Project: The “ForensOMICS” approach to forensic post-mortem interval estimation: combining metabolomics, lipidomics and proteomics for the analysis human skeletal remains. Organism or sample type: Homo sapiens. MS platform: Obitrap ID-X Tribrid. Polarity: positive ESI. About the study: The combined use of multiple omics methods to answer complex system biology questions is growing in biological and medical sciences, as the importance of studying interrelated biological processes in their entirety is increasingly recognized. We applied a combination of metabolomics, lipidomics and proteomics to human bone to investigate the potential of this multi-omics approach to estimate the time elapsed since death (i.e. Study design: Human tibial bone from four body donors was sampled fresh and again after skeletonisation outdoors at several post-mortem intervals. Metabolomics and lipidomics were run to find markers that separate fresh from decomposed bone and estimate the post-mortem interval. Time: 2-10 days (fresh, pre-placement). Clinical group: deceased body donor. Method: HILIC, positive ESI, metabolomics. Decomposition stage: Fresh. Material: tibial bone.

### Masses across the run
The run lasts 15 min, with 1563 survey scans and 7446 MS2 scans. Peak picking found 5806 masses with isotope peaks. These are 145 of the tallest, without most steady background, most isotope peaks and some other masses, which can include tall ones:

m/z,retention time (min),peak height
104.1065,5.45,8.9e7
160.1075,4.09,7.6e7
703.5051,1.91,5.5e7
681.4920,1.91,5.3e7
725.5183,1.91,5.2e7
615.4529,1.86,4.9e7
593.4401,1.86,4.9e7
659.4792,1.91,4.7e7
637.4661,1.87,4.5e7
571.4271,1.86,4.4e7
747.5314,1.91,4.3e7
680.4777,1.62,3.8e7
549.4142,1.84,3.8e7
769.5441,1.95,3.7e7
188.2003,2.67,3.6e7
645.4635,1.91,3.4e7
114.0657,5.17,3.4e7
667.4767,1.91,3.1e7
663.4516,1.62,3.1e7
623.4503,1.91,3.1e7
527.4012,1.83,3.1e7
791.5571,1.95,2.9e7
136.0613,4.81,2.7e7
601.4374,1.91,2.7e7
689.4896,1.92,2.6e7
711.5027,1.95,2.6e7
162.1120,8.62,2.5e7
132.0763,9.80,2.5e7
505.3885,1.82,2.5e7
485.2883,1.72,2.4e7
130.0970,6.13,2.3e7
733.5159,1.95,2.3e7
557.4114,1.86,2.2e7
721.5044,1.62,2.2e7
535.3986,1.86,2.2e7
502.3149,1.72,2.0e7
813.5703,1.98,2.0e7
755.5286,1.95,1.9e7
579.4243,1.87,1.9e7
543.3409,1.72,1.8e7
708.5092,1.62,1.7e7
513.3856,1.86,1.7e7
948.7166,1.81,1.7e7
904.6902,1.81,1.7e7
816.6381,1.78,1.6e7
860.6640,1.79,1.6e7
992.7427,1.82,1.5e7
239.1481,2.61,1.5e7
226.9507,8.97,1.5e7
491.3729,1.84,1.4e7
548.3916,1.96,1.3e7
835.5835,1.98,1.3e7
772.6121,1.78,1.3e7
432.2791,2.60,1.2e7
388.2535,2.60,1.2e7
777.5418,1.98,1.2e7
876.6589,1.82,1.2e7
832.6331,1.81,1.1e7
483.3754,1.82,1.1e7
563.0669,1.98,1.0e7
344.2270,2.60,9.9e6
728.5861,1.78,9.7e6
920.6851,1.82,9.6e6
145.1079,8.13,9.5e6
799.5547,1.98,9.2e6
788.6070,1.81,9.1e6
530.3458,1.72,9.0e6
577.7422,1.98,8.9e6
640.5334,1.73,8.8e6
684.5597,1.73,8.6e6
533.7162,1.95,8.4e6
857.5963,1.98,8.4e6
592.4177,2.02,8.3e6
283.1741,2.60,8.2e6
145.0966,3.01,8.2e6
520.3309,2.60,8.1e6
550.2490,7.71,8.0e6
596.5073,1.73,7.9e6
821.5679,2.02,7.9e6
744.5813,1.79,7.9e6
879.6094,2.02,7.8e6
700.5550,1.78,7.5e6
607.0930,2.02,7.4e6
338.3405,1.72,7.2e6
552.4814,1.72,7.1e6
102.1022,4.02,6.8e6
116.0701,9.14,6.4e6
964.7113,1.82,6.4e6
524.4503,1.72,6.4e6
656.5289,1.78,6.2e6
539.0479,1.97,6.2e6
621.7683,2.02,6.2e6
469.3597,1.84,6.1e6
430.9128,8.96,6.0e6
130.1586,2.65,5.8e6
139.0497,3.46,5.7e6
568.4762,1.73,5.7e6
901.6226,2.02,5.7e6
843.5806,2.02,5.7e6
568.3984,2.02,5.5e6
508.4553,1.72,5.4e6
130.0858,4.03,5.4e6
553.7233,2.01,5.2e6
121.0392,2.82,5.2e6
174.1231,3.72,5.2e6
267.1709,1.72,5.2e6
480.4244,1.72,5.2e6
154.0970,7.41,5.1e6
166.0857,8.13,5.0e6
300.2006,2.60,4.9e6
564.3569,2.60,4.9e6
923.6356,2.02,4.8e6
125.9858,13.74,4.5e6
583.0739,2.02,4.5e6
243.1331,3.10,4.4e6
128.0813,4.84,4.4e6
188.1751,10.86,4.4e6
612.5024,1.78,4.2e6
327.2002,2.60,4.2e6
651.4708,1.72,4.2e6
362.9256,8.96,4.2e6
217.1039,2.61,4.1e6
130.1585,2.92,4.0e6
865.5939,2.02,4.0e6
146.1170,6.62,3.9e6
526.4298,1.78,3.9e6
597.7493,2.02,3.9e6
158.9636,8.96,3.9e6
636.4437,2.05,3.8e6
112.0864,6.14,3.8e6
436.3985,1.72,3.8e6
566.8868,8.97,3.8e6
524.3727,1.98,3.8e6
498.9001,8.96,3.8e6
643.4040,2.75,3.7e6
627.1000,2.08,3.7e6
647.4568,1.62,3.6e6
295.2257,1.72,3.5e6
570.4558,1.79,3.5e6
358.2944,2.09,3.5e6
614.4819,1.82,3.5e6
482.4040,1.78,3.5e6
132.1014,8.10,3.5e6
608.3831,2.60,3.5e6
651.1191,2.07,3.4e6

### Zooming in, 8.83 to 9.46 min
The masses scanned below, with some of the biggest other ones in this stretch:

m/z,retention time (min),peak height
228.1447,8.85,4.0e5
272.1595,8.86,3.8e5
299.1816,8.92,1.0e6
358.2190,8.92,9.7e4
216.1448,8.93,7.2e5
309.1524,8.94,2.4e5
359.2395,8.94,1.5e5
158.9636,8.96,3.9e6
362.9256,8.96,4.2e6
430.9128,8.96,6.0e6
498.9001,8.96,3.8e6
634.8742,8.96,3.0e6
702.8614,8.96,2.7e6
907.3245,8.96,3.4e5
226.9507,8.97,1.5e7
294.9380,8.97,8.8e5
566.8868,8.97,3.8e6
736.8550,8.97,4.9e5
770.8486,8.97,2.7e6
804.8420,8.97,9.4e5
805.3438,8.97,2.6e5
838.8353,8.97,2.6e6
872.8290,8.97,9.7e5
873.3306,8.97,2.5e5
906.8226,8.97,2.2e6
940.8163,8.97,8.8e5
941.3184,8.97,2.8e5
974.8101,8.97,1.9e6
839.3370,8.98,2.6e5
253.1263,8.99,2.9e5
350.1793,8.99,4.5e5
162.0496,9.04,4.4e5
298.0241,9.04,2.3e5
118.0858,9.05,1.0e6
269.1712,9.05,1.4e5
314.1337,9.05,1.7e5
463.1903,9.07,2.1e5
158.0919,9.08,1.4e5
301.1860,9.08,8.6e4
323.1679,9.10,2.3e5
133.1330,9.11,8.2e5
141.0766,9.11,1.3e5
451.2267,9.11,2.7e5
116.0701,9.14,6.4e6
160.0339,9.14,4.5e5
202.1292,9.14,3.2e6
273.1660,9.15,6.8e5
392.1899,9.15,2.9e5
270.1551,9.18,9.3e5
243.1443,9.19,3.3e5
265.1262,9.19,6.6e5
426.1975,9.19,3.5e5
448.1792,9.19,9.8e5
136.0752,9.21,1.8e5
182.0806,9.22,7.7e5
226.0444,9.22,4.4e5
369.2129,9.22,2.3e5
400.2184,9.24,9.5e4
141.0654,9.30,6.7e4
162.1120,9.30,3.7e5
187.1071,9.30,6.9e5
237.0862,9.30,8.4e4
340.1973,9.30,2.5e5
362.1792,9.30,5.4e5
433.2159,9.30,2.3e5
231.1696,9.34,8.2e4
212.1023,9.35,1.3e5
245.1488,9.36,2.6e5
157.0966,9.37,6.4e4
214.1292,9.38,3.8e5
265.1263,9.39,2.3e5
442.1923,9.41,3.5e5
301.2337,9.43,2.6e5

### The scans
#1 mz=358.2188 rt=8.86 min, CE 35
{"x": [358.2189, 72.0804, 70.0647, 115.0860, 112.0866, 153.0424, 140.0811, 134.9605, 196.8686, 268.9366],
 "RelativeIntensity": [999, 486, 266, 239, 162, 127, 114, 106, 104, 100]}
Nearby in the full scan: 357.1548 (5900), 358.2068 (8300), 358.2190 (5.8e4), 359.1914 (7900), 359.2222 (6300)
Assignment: Unassigned.

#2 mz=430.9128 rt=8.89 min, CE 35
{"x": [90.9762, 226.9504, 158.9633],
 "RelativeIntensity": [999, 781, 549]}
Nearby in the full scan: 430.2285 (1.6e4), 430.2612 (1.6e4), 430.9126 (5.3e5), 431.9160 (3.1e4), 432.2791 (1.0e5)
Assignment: Reads as salt cluster ion. Estimated probability 0.84.

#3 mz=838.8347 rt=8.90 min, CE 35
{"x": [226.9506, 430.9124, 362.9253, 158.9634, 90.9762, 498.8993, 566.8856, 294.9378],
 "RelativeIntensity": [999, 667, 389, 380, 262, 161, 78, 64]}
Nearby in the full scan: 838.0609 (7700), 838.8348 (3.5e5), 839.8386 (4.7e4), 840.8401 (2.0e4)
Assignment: Reads as salt cluster ion. A better scan would help confirm this. Estimated probability 0.88.

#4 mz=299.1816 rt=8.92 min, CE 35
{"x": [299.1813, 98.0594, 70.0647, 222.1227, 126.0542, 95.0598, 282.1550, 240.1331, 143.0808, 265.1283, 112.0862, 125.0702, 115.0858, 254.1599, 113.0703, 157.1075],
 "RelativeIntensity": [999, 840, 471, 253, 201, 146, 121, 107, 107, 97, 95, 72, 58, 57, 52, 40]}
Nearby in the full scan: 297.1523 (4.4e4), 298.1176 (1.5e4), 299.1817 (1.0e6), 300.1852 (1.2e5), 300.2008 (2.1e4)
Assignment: Likely formula C12H22N6O3 ([M+H]+, ion C12H23N6O3+). Estimated probability 0.93.
Possible structures for C12H22N6O3 [M+H]+ (probability):
NC(=O)C(CCCN=C(N)N)NC(=O)CN1CCCC1=O (in silico), p=0.09
NC(=O)C(CCCN=C(N)N)NC(=O)C1CCCN1C=O (in silico), p=0.05
not listed, p=0.86
Peak formulas, by exact mass:
299.1813: precursor
282.1550: C12H20N5O3+ (loss of NH3)
254.1599: C11H20N5O2+ (loss of CH3NO)
240.1331: C11H18N3O3+ (loss of CH5N3)
222.1227: C11H16N3O2+ (loss of CH7N3O)
157.1075: C6H13N4O+ (loss of C6H10N2O2)
143.0808: C6H11N2O2+ (loss of C6H12N4O)
126.0542: C6H8NO2+ (loss of C6H15N5O)
125.0702: C6H9N2O+ (loss of C6H14N4O2)
115.0858: C5H11N2O+ (loss of C7H12N4O2)
113.0703: C5H9N2O+ (loss of C7H14N4O2)
112.0862: C5H10N3+ (loss of C7H13N3O3)
98.0594: C5H8NO+
95.0598: C5H7N2+
70.0647: C4H8N+

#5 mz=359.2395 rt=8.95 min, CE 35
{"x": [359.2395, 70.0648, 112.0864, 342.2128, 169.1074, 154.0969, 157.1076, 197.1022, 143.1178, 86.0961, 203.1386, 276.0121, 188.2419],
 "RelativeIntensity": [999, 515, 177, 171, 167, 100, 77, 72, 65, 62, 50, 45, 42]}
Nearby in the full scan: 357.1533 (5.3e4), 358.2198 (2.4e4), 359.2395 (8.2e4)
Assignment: Precursor loses NH3 to 342.2128.

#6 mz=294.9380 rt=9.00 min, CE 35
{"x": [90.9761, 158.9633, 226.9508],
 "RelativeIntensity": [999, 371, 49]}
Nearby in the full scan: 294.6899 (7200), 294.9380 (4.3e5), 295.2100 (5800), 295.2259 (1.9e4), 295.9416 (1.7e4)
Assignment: Reads as salt cluster ion. Estimated probability 0.80.

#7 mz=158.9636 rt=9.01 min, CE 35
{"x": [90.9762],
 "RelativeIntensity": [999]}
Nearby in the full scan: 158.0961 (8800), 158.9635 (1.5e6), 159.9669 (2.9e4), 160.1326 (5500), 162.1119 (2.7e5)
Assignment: Reads as salt cluster ion. Estimated probability 0.65.

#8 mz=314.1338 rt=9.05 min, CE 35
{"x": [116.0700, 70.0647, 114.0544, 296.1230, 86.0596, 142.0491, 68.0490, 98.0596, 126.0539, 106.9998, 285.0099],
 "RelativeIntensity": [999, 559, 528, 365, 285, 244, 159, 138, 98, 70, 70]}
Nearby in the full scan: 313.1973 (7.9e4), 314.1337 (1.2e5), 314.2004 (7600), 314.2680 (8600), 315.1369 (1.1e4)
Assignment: Likely formula C13H19N3O6 ([M+H]+, ion C13H20N3O6+). Estimated probability 0.97. Likely class: Carboxylic acids and derivatives.
Peak formulas, by exact mass:
296.1230: C13H18N3O5+ (loss of H2O)
142.0491: C6H8NO3+ (loss of C7H12N2O3)
126.0539: C6H8NO2+ (loss of C7H12N2O4)
116.0700: C5H10NO2+ (loss of C8H10N2O4)
114.0544: C5H8NO2+
98.0596: C5H8NO+
86.0596: C4H8NO+
70.0647: C4H8N+
68.0490: C4H6N+

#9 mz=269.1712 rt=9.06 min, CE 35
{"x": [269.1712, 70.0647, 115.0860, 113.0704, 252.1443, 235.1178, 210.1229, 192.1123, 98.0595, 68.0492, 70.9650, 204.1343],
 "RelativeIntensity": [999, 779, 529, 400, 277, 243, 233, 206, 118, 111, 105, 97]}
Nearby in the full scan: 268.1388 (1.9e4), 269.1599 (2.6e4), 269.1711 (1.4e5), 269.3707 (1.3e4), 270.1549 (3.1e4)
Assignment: Ion formula C11H21N6O2+; adduct and structure open. Another ion of the same compound would help confirm this. Estimated probability 0.91.
Peak formulas, by exact mass:
269.1712: precursor
252.1443: C11H18N5O2+ (loss of NH3)
210.1229: C10H16N3O2+ (loss of CH5N3)
192.1123: C10H14N3O+ (loss of CH7N3O)
115.0860: C5H11N2O+ (loss of C6H10N4O)
113.0704: C5H9N2O+ (loss of C6H12N4O)
98.0595: C5H8NO+ (loss of C6H13N5O)
70.0647: C4H8N+ (loss of C7H13N5O2)
68.0492: C4H6N+

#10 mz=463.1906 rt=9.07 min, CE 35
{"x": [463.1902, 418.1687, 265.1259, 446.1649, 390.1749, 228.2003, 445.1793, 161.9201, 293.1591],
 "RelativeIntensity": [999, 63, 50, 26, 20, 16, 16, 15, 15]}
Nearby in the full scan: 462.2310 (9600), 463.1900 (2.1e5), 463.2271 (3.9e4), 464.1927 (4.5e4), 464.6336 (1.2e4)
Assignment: Precursor loses H2O to 445.1793, CH3NO to 418.1687.

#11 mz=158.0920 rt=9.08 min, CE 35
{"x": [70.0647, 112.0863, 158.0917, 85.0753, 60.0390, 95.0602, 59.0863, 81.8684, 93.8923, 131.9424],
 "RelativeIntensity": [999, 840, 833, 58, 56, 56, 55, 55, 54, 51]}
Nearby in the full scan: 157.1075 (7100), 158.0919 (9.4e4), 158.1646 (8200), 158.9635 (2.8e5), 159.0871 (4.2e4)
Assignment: Likely formula C6H11N3O2 ([M+H]+, ion C6H12N3O2+). Estimated probability 0.96. Likely class: Carboxylic acids and derivatives.
Possible structures for C6H11N3O2 [M+H]+ (probability):
2-amino-5-(cyanoamino)pentanoic acid, N#CNCCCC(N)C(=O)O, p=0.30
NC1=NCCCC(C(=O)O)N1, p=0.23
2-amino-2-(propyliminomethylimino)acetic acid, CCCN=CN=C(N)C(=O)O, p=0.04
not listed, p=0.43
Peak formulas, by exact mass:
158.0917: precursor
112.0863: C5H10N3+ (loss of CH2O2)
95.0602: C5H7N2+ (loss of CH5NO2)
85.0753: C4H9N2+ (loss of C2H3NO2)
70.0647: C4H8N+ (loss of C2H4N2O2)

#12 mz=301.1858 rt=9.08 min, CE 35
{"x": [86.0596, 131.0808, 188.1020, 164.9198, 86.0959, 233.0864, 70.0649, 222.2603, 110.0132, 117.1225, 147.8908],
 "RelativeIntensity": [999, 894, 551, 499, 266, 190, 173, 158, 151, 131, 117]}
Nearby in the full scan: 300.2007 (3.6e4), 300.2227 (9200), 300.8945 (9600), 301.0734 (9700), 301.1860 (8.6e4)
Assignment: Likely formula C13H24N4O4 ([M+H]+, ion C13H25N4O4+). Estimated probability 0.98. Likely class: Carboxylic acids and derivatives.
Possible structures for C13H24N4O4 [M+H]+ (probability):
CC(C)CC(N)C(=O)NCC(=O)N1CC(O)CC1C(N)=O (in silico), p=0.14
CCC(C)C(N)C(=O)NCC(=O)N1CC(O)CC1C(N)=O (in silico), p=0.08
not listed, p=0.78
Peak formulas, by exact mass:
188.1020: C7H14N3O3+ (loss of C6H11NO)
131.0808: C5H11N2O2+ (loss of C8H14N2O2)
86.0959: C5H12N+
86.0596: C4H8NO+
70.0649: C4H8N+

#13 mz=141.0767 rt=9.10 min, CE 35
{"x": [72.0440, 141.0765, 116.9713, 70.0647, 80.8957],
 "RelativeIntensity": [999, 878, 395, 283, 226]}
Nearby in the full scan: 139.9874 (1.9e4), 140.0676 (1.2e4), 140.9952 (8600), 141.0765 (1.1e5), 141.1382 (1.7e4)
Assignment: Ion formula C5H9N4O+; adduct and structure open. Estimated probability 0.93.
Peak formulas, by exact mass:
141.0765: precursor
72.0440: C3H6NO+ (loss of C2H3N3)
70.0647: C4H8N+ (loss of CHN3O)

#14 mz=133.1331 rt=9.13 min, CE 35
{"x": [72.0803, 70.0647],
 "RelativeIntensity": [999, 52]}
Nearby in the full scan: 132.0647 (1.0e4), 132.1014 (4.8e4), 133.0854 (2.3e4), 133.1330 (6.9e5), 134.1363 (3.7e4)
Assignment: Ion formula C6H17N2O+; adduct and structure open. Estimated probability 1.00. Likely class: Organonitrogen compounds.
Peak formulas, by exact mass:
72.0803: C4H10N+ (loss of C2H7NO)
70.0647: C4H8N+

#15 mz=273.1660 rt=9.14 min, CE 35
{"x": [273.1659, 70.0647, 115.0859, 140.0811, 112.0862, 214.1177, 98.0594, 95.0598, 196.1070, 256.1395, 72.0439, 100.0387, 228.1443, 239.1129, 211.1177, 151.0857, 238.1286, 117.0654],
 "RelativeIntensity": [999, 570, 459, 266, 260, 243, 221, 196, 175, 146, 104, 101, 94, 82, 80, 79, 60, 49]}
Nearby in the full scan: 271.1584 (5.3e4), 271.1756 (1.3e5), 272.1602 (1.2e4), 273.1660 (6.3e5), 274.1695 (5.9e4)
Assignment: Likely formula C10H20N6O3 ([M+H]+, ion C10H21N6O3+). Estimated probability 0.99.
Peak formulas, by exact mass:
273.1659: precursor
256.1395: C10H18N5O3+ (loss of NH3)
238.1286: C10H16N5O2+ (loss of H2O + NH3)
228.1443: C9H18N5O2+ (loss of CH3NO)
214.1177: C9H16N3O3+ (loss of CH5N3)
211.1177: C9H15N4O2+ (loss of CH6N2O)
196.1070: C9H14N3O2+ (loss of CH7N3O)
151.0857: C8H11N2O+ (loss of C2H10N4O2)
140.0811: C6H10N3O+ (loss of C4H11N3O2)
117.0654: C4H9N2O2+ (loss of C6H12N4O)
115.0859: C5H11N2O+ (loss of C5H10N4O2)
112.0862: C5H10N3+ (loss of C5H11N3O3)
100.0387: C4H6NO2+ (loss of C6H15N5O)
98.0594: C5H8NO+ (loss of C5H13N5O2)
95.0598: C5H7N2+ (loss of C5H14N4O3)
72.0439: C3H6NO+
70.0647: C4H8N+

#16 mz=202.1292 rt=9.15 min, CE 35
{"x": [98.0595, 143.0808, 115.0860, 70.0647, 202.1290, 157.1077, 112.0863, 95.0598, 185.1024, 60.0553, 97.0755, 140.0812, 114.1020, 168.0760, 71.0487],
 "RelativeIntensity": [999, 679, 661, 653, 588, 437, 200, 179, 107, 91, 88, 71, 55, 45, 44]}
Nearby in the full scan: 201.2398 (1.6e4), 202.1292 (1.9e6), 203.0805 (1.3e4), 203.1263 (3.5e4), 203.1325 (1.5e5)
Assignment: Ion formula C7H16N5O2+; adduct and structure open. Estimated probability 1.00. Likely class: Carboxylic acids and derivatives.
Peak formulas, by exact mass:
202.1290: precursor
185.1024: C7H13N4O2+ (loss of NH3)
157.1077: C6H13N4O+ (loss of CH3NO)
143.0808: C6H11N2O2+ (loss of CH5N3)
140.0812: C6H10N3O+ (loss of CH6N2O)
115.0860: C5H11N2O+ (loss of C2H5N3O)
114.1020: C5H12N3+ (loss of C2H4N2O2)
112.0863: C5H10N3+ (loss of C2H6N2O2)
98.0595: C5H8NO+ (loss of C2H8N4O)
97.0755: C5H9N2+ (loss of C2H7N3O2)
95.0598: C5H7N2+ (loss of C2H9N3O2)
71.0487: C4H7O+ (loss of C3H9N5O)
70.0647: C4H8N+ (loss of C3H8N4O2)

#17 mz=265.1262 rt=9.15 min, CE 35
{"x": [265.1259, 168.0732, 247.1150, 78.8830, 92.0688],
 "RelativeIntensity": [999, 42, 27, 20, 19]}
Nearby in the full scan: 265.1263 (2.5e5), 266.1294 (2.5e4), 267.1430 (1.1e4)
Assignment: Likely formula C10H18N4O3 ([M+Na]+, ion C10H18N4NaO3+). Estimated probability 0.93. Likely class: Carboxylic acids and derivatives. Another ion of the same compound would help confirm this.
Peak formulas, by exact mass:
265.1259: precursor
247.1150: C10H16N4NaO2+ (loss of H2O)
168.0732: C5H11N3NaO2+ (loss of C5H7NO)

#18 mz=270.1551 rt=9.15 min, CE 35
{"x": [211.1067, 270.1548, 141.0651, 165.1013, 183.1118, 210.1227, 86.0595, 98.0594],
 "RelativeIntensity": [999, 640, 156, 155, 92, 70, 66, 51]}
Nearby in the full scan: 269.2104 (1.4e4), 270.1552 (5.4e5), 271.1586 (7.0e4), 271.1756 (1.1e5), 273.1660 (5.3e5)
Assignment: Likely formula C11H19N5O3 ([M+H]+, ion C11H20N5O3+). Estimated probability 0.97.
Possible structures for C11H19N5O3 [M+H]+ (probability):
N=C(N)NCCCC1NC(=O)C2CC(O)CN2C1=O (in silico), p=0.20
not listed, p=0.80
Peak formulas, by exact mass:
270.1548: precursor
211.1067: C10H15N2O3+ (loss of CH5N3)
210.1227: C10H16N3O2+ (loss of CH4N2O)
183.1118: C9H15N2O2+ (loss of C2H5N3O)
165.1013: C9H13N2O+ (loss of C2H7N3O2)
141.0651: C6H9N2O2+ (loss of C5H11N3O)
98.0594: C5H8NO+ (loss of C6H12N4O2)
86.0595: C4H8NO+ (loss of C7H12N4O2)

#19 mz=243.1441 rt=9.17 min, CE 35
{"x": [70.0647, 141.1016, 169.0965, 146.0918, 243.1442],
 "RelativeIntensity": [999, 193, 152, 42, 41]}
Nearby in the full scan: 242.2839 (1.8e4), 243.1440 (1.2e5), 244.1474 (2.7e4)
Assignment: Appears at about the same time as scan 17, and together they fit one molecule, C10H18N4O3, as [M+Na]+ there and [M+H]+ here. The ion is then C10H19N4O3+.
Possible structures for C10H18N4O3 [M+H]+ (probability):
CC(NC(=O)C1CCCN1)C(=O)NCC(N)=O (in silico), p=0.23
not listed, p=0.77
Peak formulas, by exact mass:
243.1442: precursor
169.0965: C8H13N2O2+ (loss of C2H6N2O)
146.0918: C5H12N3O2+ (loss of C5H7NO)
141.1016: C7H13N2O+ (loss of C3H6N2O2)
70.0647: C4H8N+ (loss of C6H11N3O3)

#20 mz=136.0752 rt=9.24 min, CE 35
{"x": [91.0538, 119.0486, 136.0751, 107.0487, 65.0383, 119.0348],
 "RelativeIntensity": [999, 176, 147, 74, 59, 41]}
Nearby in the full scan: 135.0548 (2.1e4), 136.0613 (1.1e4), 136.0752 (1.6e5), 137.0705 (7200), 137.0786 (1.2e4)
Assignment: Ion formula C8H10NO+; adduct and structure open. Estimated probability 1.00. Likely class: Phenols. Possibly formed in the source.
Peak formulas, by exact mass:
136.0751: precursor
119.0486: C8H7O+ (loss of NH3)
107.0487: C7H7O+ (loss of CH3N)
91.0538: C7H7+ (loss of CH3NO)
65.0383: C5H5+ (loss of C3H5NO)

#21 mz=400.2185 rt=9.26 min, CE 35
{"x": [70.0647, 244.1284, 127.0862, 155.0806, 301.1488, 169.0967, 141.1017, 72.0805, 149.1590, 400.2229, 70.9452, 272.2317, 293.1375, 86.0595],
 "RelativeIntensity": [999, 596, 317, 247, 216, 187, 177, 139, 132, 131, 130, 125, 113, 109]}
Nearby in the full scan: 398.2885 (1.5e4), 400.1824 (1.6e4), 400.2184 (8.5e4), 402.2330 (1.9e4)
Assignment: Likely formula C17H29N5O6 ([M+H]+, ion C17H30N5O6+). Estimated probability 0.97. Likely class: Polypeptides.
Possible structures for C17H29N5O6 [M+H]+ (probability):
CC(NC(=O)C1CCCN1C(=O)CNC(=O)C(N)C(C)C)C(=O)NCC(=O)O (in silico), p=0.20
not listed, p=0.80
Peak formulas, by exact mass:
301.1488: C12H21N4O5+ (loss of C5H9NO)
272.2317: C14H30N3O2+ (loss of C3N2O4)
244.1284: C10H18N3O4+ (loss of C7H12N2O2)
169.0967: C8H13N2O2+
155.0806: C7H11N2O2+
141.1017: C7H13N2O+
127.0862: C6H11N2O+
86.0595: C4H8NO+
72.0805: C4H10N+
70.0647: C4H8N+

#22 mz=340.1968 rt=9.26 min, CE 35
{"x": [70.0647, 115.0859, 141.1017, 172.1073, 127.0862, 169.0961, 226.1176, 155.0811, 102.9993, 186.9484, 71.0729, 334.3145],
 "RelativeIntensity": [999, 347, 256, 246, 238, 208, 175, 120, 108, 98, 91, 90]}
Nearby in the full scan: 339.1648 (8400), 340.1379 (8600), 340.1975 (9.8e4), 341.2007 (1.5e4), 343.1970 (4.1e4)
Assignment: Likely formula C15H25N5O4 ([M+H]+, ion C15H26N5O4+). Estimated probability 0.99. Likely class: Polypeptides.
Possible structures for C15H25N5O4 [M+H]+ (probability):
CC(NC(=O)C1CCCN1)C(=O)NCC(=O)N1CCCC1C(N)=O (in silico), p=0.15
not listed, p=0.85
Peak formulas, by exact mass:
226.1176: C10H16N3O3+ (loss of C5H10N2O)
172.1073: C7H14N3O2+ (loss of C8H12N2O2)
169.0961: C8H13N2O2+ (loss of C7H13N3O2)
155.0811: C7H11N2O2+ (loss of C8H15N3O2)
141.1017: C7H13N2O+ (loss of C8H13N3O3)
127.0862: C6H11N2O+
115.0859: C5H11N2O+
70.0647: C4H8N+

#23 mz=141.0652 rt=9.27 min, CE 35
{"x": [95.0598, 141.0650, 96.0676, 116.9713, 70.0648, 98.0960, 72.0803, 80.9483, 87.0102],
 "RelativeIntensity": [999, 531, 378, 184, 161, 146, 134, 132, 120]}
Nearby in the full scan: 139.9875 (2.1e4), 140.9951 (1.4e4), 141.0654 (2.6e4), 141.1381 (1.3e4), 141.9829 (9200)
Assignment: Likely formula C6H8N2O2 ([M+H]+, ion C6H9N2O2+). Estimated probability 0.98.
Possible structures for C6H8N2O2 [M+H]+ (probability):
Methylimidazoleacetic acid, Cn1cnc(CC(=O)O)c1, p=0.34
not listed, p=0.66
Peak formulas, by exact mass:
141.0650: precursor
95.0598: C5H7N2+ (loss of CH2O2)
70.0648: C4H8N+ (loss of C2HNO2)

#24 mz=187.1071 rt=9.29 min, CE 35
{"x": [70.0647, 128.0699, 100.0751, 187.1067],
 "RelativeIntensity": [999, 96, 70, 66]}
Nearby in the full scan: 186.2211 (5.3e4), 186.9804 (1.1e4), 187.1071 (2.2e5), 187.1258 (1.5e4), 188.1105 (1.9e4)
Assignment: Likely formula C8H14N2O3 ([M+H]+, ion C8H15N2O3+). Estimated probability 0.95. Likely class: Carboxylic acids and derivatives.
Possible structures for C8H14N2O3 [M+H]+ (probability):
H-pro-ala-oh, CC(NC(=O)C1CCCN1)C(=O)O, p=0.38
Alanyl-proline, CC(N)C(=O)N1CCCC1C(=O)O, p=0.04
not listed, p=0.58
Peak formulas, by exact mass:
187.1067: precursor
128.0699: C6H10NO2+ (loss of C2H5NO)
100.0751: C5H10NO+ (loss of C3H5NO2)
70.0647: C4H8N+ (loss of C4H7NO3)

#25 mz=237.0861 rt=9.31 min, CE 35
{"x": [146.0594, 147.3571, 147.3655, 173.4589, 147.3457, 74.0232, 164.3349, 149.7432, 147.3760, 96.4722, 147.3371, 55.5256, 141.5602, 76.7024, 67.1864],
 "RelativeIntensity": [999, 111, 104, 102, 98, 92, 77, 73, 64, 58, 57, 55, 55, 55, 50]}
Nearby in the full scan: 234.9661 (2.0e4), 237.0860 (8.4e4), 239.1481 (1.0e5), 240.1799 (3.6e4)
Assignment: Ion formula C11H13N2O4+; adduct and structure open. Estimated probability 0.99.
Possible structures for C11H12N2O4 [M+H]+ (probability):
3-(3-hydroxy-2-oxo-2,3-dihydro-1H-indol-3-yl)-alanine, NC(CC1(O)C(=O)Nc2ccccc21)C(=O)O, p=0.34
O=C(O)C(Cc1c[nH]c2ccc(O)cc12)NO, p=0.06
Formylkynurenine, NC(CC(=O)c1ccccc1NC=O)C(=O)O, p=0.04
not listed, p=0.56
Peak formulas, by exact mass:
146.0594: C9H8NO+ (loss of C2H5NO3)
74.0232: C2H4NO2+ (loss of C9H9NO2)

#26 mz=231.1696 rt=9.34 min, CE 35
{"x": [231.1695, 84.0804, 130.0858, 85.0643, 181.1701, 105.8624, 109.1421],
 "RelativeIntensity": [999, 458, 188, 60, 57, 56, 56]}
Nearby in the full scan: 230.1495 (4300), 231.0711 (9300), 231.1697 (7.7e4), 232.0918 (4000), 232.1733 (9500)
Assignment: [M+H]+ of C11H22N2O3; a weak lead is Lys-C5:0, CCCCC(=O)NC(CCCCN)C(=O)O or something close to it. The candidate was generated in silico. Estimated probability 0.57.
Peak formulas, by exact mass:
231.1695: precursor
130.0858: C6H12NO2+ (loss of C5H11NO)
85.0643: C5H9O+ (loss of C6H14N2O2)
84.0804: C5H10N+ (loss of C6H13NO3)

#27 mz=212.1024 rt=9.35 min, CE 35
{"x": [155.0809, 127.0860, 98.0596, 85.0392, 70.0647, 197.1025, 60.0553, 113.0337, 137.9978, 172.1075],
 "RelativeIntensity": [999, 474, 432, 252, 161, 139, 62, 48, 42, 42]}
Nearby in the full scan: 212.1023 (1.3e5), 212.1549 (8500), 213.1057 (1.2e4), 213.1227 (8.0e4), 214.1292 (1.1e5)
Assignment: Likely formula C9H13N3O3 ([M+H]+, ion C9H14N3O3+). Estimated probability 0.70.
Possible structures for C9H13N3O3 [M+H]+ (probability):
CN(C)C=C1C(=O)N(C)C(=O)N(C)C1=O, p=0.09
C=C(C)Cn1c(=O)n(C)c(=O)n(C)c1=O, p=0.04
not listed, p=0.87
Peak formulas, by exact mass:
155.0809: C7H11N2O2+ (loss of C2H3NO)
127.0860: C6H11N2O+ (loss of C3H3NO2)
113.0337: C4H5N2O2+ (loss of C5H9NO)
98.0596: C5H8NO+ (loss of C4H6N2O2)
85.0392: C3H5N2O+ (loss of C6H9NO2)
70.0647: C4H8N+ (loss of C5H6N2O3)

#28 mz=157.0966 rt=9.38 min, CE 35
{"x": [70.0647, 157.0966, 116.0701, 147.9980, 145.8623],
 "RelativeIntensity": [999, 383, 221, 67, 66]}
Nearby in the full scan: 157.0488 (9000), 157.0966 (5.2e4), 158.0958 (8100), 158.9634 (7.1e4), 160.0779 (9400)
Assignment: Likely formula C7H12N2O2 ([M+H]+, ion C7H13N2O2+). Estimated probability 0.79. Likely class: Carboxylic acids and derivatives.
Peak formulas, by exact mass:
157.0966: precursor
116.0701: C5H10NO2+ (loss of C2H3N)
70.0647: C4H8N+ (loss of C3H5NO2)

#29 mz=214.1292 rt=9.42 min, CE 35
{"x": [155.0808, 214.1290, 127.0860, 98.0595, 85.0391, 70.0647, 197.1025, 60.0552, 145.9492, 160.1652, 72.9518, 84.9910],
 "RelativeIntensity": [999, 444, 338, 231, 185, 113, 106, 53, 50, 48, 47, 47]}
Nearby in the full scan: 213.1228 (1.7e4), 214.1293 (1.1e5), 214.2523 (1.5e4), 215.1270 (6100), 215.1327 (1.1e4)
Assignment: Likely formula C8H15N5O2 ([M+H]+, ion C8H16N5O2+). Estimated probability 0.99. Likely class: Carboxylic acids and derivatives.
Possible structures for C8H15N5O2 [M+H]+ (probability):
2-[3-[(2S)-3,6-dioxopiperazin-2-yl]propyl]guanidine, NC(N)=NCCCC1NC(=O)CNC1=O, p=0.46
not listed, p=0.54
Peak formulas, by exact mass:
214.1290: precursor
197.1025: C8H13N4O2+ (loss of NH3)
155.0808: C7H11N2O2+ (loss of CH5N3)
127.0860: C6H11N2O+ (loss of C2H5N3O)
98.0595: C5H8NO+ (loss of C3H8N4O)
85.0391: C3H5N2O+ (loss of C5H11N3O)
70.0647: C4H8N+ (loss of C4H8N4O2)

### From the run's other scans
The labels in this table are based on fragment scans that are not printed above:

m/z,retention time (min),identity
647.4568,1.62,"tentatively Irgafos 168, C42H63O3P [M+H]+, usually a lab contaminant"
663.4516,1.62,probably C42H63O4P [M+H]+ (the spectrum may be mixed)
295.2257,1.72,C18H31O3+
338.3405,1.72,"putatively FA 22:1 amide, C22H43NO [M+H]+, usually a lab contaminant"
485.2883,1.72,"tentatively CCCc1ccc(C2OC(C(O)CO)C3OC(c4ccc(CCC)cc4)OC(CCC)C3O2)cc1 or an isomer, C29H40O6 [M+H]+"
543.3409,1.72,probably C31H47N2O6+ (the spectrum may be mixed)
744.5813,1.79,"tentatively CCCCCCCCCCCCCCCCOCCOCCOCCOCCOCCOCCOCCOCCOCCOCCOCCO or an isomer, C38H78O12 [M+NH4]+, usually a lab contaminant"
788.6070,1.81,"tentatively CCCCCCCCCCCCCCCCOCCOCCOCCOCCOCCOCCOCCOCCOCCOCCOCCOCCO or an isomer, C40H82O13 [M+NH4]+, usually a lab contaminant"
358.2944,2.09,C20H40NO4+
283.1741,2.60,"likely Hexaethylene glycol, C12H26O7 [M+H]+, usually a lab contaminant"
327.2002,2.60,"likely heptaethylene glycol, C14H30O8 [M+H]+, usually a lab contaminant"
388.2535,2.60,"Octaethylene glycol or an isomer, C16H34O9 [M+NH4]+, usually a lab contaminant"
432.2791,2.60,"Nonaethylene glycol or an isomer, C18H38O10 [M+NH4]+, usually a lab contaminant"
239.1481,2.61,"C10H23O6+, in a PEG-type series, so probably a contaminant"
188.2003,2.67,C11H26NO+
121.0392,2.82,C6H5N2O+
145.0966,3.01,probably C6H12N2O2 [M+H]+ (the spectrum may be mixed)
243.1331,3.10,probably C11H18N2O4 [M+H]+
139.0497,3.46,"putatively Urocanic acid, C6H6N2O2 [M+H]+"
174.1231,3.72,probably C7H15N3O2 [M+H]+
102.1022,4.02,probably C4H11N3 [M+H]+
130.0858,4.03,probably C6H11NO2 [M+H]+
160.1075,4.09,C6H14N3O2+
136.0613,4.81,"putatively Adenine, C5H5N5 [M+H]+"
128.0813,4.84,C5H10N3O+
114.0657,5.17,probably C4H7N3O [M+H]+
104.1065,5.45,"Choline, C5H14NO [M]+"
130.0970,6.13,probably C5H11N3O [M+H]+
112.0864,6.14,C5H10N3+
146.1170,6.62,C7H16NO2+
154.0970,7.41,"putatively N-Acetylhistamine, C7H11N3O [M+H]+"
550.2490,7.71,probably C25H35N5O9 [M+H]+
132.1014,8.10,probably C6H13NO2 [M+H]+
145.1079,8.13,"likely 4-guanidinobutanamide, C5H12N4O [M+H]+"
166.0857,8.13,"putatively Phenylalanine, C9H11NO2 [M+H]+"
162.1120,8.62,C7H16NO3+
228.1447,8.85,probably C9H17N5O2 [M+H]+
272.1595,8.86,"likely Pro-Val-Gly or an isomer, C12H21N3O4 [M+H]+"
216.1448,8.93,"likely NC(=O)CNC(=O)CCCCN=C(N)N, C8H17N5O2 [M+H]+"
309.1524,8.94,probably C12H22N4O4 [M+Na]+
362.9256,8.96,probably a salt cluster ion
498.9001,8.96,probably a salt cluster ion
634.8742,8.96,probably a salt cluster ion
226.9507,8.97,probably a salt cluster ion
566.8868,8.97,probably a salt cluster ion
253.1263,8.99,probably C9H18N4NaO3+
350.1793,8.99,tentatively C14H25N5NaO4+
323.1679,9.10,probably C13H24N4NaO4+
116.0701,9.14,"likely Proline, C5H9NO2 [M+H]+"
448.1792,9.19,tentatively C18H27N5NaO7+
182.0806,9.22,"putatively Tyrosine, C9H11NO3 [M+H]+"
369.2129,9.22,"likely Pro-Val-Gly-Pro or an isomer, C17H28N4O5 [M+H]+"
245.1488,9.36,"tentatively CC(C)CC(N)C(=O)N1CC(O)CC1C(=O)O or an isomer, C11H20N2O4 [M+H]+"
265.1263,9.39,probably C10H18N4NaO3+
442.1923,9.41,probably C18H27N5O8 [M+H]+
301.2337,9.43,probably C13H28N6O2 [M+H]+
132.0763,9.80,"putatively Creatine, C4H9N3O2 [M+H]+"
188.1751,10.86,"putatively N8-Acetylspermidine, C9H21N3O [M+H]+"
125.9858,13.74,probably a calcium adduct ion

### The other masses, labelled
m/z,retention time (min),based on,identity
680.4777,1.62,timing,probably [M+NH4]+ of the molecule that gives 663.4516 (C42H63O4P)
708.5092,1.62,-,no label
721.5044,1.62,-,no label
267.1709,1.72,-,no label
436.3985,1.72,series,"probably an ethoxylated polymer, in a series with steps of C2H4O"
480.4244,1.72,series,"probably an ethoxylated polymer, in a series with steps of C2H4O"
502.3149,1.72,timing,probably [M+NH4]+ of the molecule that gives 485.2883 (C29H40O6)
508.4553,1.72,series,"probably an ethoxylated polymer, in a series with steps of C2H4O"
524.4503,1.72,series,"probably an ethoxylated polymer, in a series with steps of C2H4O"
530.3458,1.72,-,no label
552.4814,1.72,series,"probably an ethoxylated polymer, in a series with steps of C2H4O"
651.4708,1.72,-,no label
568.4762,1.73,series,"probably an ethoxylated polymer, in a series with steps of C2H4O"
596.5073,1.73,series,"probably an ethoxylated polymer, in a series with steps of C2H4O"
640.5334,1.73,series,"probably an ethoxylated polymer, in a series with steps of C2H4O"
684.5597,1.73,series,"probably an ethoxylated polymer, in a series with steps of C2H4O"
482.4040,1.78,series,"probably an ethoxylated polymer, in a series with steps of C2H4O"
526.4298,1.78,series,"probably an ethoxylated polymer, in a series with steps of C2H4O"
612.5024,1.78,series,"probably an ethoxylated polymer, in a series with steps of C2H4O"
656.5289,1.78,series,"probably an ethoxylated polymer, in a series with steps of C2H4O"
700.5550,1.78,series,"probably an ethoxylated polymer, in a series with steps of C2H4O"
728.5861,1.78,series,"probably an ethoxylated polymer, in a series with steps of C2H4O"
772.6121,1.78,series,"probably an ethoxylated polymer, in a series with steps of C2H4O"
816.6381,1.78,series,"probably an ethoxylated polymer, in a series with steps of C2H4O"
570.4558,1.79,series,"probably an ethoxylated polymer, in a series with steps of C2H4O"
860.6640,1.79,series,"probably an ethoxylated polymer, in a series with steps of C2H4O"
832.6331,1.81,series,"probably an ethoxylated polymer, in a series with steps of C2H4O"
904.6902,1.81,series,"probably an ethoxylated polymer, in a series with steps of C2H4O"
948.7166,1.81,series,"probably an ethoxylated polymer, in a series with steps of C2H4O"
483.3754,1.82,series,"probably an ethoxylated polymer, in a series with steps of C2H4O"
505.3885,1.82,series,"probably an ethoxylated polymer, in a series with steps of C2H4O"
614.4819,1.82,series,"probably an ethoxylated polymer, in a series with steps of C2H4O"
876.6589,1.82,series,"probably an ethoxylated polymer, in a series with steps of C2H4O"
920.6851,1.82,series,"probably an ethoxylated polymer, in a series with steps of C2H4O"
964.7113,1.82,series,"probably an ethoxylated polymer, in a series with steps of C2H4O"
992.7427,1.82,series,"probably an ethoxylated polymer, in a series with steps of C2H4O"
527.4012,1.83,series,"probably an ethoxylated polymer, in a series with steps of C2H4O"
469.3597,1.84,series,"probably an ethoxylated polymer, in a series with steps of C2H4O"
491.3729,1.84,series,"probably an ethoxylated polymer, in a series with steps of C2H4O"
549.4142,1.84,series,"probably an ethoxylated polymer, in a series with steps of C2H4O"
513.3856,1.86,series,"probably an ethoxylated polymer, in a series with steps of C2H4O"
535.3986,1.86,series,"probably an ethoxylated polymer, in a series with steps of C2H4O"
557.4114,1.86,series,"probably an ethoxylated polymer, in a series with steps of C2H4O"
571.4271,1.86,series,"probably an ethoxylated polymer, in a series with steps of C2H4O"
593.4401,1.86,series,"probably an ethoxylated polymer, in a series with steps of C2H4O"
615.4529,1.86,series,"probably an ethoxylated polymer, in a series with steps of C2H4O"
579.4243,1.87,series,"probably an ethoxylated polymer, in a series with steps of C2H4O"
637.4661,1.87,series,"probably an ethoxylated polymer, in a series with steps of C2H4O"
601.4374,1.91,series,"probably an ethoxylated polymer, in a series with steps of C2H4O"
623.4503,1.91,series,"probably an ethoxylated polymer, in a series with steps of C2H4O"
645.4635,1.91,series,"probably an ethoxylated polymer, in a series with steps of C2H4O"
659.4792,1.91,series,"probably an ethoxylated polymer, in a series with steps of C2H4O"
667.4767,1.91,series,"probably an ethoxylated polymer, in a series with steps of C2H4O"
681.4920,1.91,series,"probably an ethoxylated polymer, in a series with steps of C2H4O"
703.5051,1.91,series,"probably an ethoxylated polymer, in a series with steps of C2H4O"
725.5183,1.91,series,"probably an ethoxylated polymer, in a series with steps of C2H4O"
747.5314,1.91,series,"probably an ethoxylated polymer, in a series with steps of C2H4O"
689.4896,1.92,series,"probably an ethoxylated polymer, in a series with steps of C2H4O"
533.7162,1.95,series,"probably an ethoxylated polymer, in a series with steps of C2H4O"
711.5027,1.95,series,"probably an ethoxylated polymer, in a series with steps of C2H4O"
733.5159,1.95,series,"probably an ethoxylated polymer, in a series with steps of C2H4O"
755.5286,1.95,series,"probably an ethoxylated polymer, in a series with steps of C2H4O"
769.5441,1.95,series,"probably an ethoxylated polymer, in a series with steps of C2H4O"
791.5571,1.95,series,"probably an ethoxylated polymer, in a series with steps of C2H4O"
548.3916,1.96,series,"probably an ethoxylated polymer, in a series with steps of C2H4O"
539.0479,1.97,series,"probably an ethoxylated polymer, in a series with steps of C2H4O"
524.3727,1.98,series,"probably an ethoxylated polymer, in a series with steps of C2H4O"
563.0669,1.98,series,"probably an ethoxylated polymer, in a series with steps of C2H4O"
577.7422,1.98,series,"probably an ethoxylated polymer, in a series with steps of C2H4O"
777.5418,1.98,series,"probably an ethoxylated polymer, in a series with steps of C2H4O"
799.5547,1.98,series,"probably an ethoxylated polymer, in a series with steps of C2H4O"
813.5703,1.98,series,"probably an ethoxylated polymer, in a series with steps of C2H4O"
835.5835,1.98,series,"probably an ethoxylated polymer, in a series with steps of C2H4O"
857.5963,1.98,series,"probably an ethoxylated polymer, in a series with steps of C2H4O"
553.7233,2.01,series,"probably an ethoxylated polymer, in a series with steps of C2H4O"
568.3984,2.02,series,"probably an ethoxylated polymer, in a series with steps of C2H4O"
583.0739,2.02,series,"probably an ethoxylated polymer, in a series with steps of C2H4O"
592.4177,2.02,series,"probably an ethoxylated polymer, in a series with steps of C2H4O"
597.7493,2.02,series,"probably an ethoxylated polymer, in a series with steps of C2H4O"
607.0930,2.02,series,"probably an ethoxylated polymer, in a series with steps of C2H4O"
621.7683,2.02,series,"probably an ethoxylated polymer, in a series with steps of C2H4O"
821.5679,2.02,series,"probably an ethoxylated polymer, in a series with steps of C2H4O"
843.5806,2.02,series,"probably an ethoxylated polymer, in a series with steps of C2H4O"
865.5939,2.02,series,"probably an ethoxylated polymer, in a series with steps of C2H4O"
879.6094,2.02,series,"probably an ethoxylated polymer, in a series with steps of C2H4O"
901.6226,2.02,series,"probably an ethoxylated polymer, in a series with steps of C2H4O"
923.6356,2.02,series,"probably an ethoxylated polymer, in a series with steps of C2H4O"
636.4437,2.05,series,"probably an ethoxylated polymer, in a series with steps of C2H4O"
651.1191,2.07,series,"probably an ethoxylated polymer, in a series with steps of C2H4O"
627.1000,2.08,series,"probably an ethoxylated polymer, in a series with steps of C2H4O"
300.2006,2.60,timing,"probably [M+NH4]+ of the molecule that gives 283.1741 (likely Hexaethylene glycol), usually a lab contaminant"
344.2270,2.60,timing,"probably [M+NH4]+ of the molecule that gives 327.2002 (likely heptaethylene glycol), usually a lab contaminant"
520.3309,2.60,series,"probably an ethoxylated polymer, in a series with steps of C2H4O"
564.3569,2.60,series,"probably an ethoxylated polymer, in a series with steps of C2H4O"
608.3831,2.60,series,"probably an ethoxylated polymer, in a series with steps of C2H4O"
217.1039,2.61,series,"probably an ethoxylated polymer, in a series with steps of C2H4O"
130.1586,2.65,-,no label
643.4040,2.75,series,"probably an ethoxylated polymer, in a series with steps of C2H4O"
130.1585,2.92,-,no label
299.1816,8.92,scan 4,probably C12H22N6O3 [M+H]+
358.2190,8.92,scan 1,no label
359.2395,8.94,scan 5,no label
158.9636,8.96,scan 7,probably a salt cluster ion
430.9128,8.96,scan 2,probably a salt cluster ion
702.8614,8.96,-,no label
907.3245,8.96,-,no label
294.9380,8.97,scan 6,probably a salt cluster ion
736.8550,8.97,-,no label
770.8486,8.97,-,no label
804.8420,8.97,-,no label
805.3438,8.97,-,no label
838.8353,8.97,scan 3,probably a salt cluster ion
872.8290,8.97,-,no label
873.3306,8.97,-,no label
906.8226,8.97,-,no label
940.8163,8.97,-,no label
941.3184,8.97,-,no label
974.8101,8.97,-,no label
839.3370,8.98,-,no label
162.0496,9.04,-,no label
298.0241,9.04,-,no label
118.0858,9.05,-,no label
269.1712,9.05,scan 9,probably C11H21N6O2+
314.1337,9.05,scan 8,probably C13H19N3O6 [M+H]+
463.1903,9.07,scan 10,no label
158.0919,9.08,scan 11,probably C6H11N3O2 [M+H]+
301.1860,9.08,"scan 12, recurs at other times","probably C13H24N4O4 [M+H]+ (perhaps background, or a peak's tail)"
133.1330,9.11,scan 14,C6H17N2O+
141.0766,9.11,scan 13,C5H9N4O+
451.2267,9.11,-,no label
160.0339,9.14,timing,probably [M+2Na-H]+ of the molecule that gives 116.0701 (likely Proline)
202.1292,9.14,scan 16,C7H16N5O2+
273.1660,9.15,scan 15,probably C10H20N6O3 [M+H]+
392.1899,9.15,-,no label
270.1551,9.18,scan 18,probably C11H19N5O3 [M+H]+
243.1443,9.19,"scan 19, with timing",probably [M+H]+ of the molecule that gives 265.1262 (C10H18N4O3)
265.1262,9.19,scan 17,probably C10H18N4O3 [M+Na]+
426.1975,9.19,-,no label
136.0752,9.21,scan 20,C8H10NO+
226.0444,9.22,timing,probably [M+2Na-H]+ of the molecule that gives 182.0806 (putatively Tyrosine)
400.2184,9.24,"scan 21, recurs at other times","probably C17H29N5O6 [M+H]+ (perhaps background, or a peak's tail)"
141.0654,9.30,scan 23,probably C6H8N2O2 [M+H]+
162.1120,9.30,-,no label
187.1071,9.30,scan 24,probably C8H14N2O3 [M+H]+
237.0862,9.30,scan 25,C11H13N2O4+
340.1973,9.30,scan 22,probably C15H25N5O4 [M+H]+
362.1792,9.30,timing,probably [M+Na]+ of the molecule that gives 340.1973 (C15H25N5O4)
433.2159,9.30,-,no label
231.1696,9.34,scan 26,"tentatively Lys-C5:0 or an isomer, C11H22N2O3 [M+H]+"
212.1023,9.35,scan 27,probably C9H13N3O3 [M+H]+
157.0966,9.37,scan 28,probably C7H12N2O2 [M+H]+
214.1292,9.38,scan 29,probably C8H15N5O2 [M+H]+

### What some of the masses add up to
- At 1.62 min, 2 masses probably come from one molecule, C42H63O4P: 663.4516 [M+H]+ and 680.4777 [M+NH4]+.
- At 1.72 min, 2 masses probably come from one molecule, tentatively CCCc1ccc(C2OC(C(O)CO)C3OC(c4ccc(CCC)cc4)OC(CCC)C3O2)cc1 or an isomer (C29H40O6): 485.2883 [M+H]+ and 502.3149 [M+NH4]+.
- At 2.60 min, 2 masses probably come from one molecule, likely Hexaethylene glycol (C12H26O7), usually a lab contaminant: 283.1741 [M+H]+ and 300.2006 [M+NH4]+.
- At 2.60 min, 2 masses probably come from one molecule, likely heptaethylene glycol (C14H30O8), usually a lab contaminant: 327.2002 [M+H]+ and 344.2270 [M+NH4]+.
- At 9.14 min, 2 masses probably come from one molecule, likely Proline (C5H9NO2): 116.0701 [M+H]+ and 160.0339 [M+2Na-H]+.
- At 9.19 min, 2 masses probably come from one molecule, C10H18N4O3: 265.1262 [M+Na]+ and 243.1443 [M+H]+.
- At 9.22 min, 2 masses probably come from one molecule, putatively Tyrosine (C9H11NO3): 182.0806 [M+H]+ and 226.0444 [M+2Na-H]+.
- At 9.30 min, 2 masses probably come from one molecule, C15H25N5O4: 340.1973 [M+H]+ and 362.1792 [M+Na]+.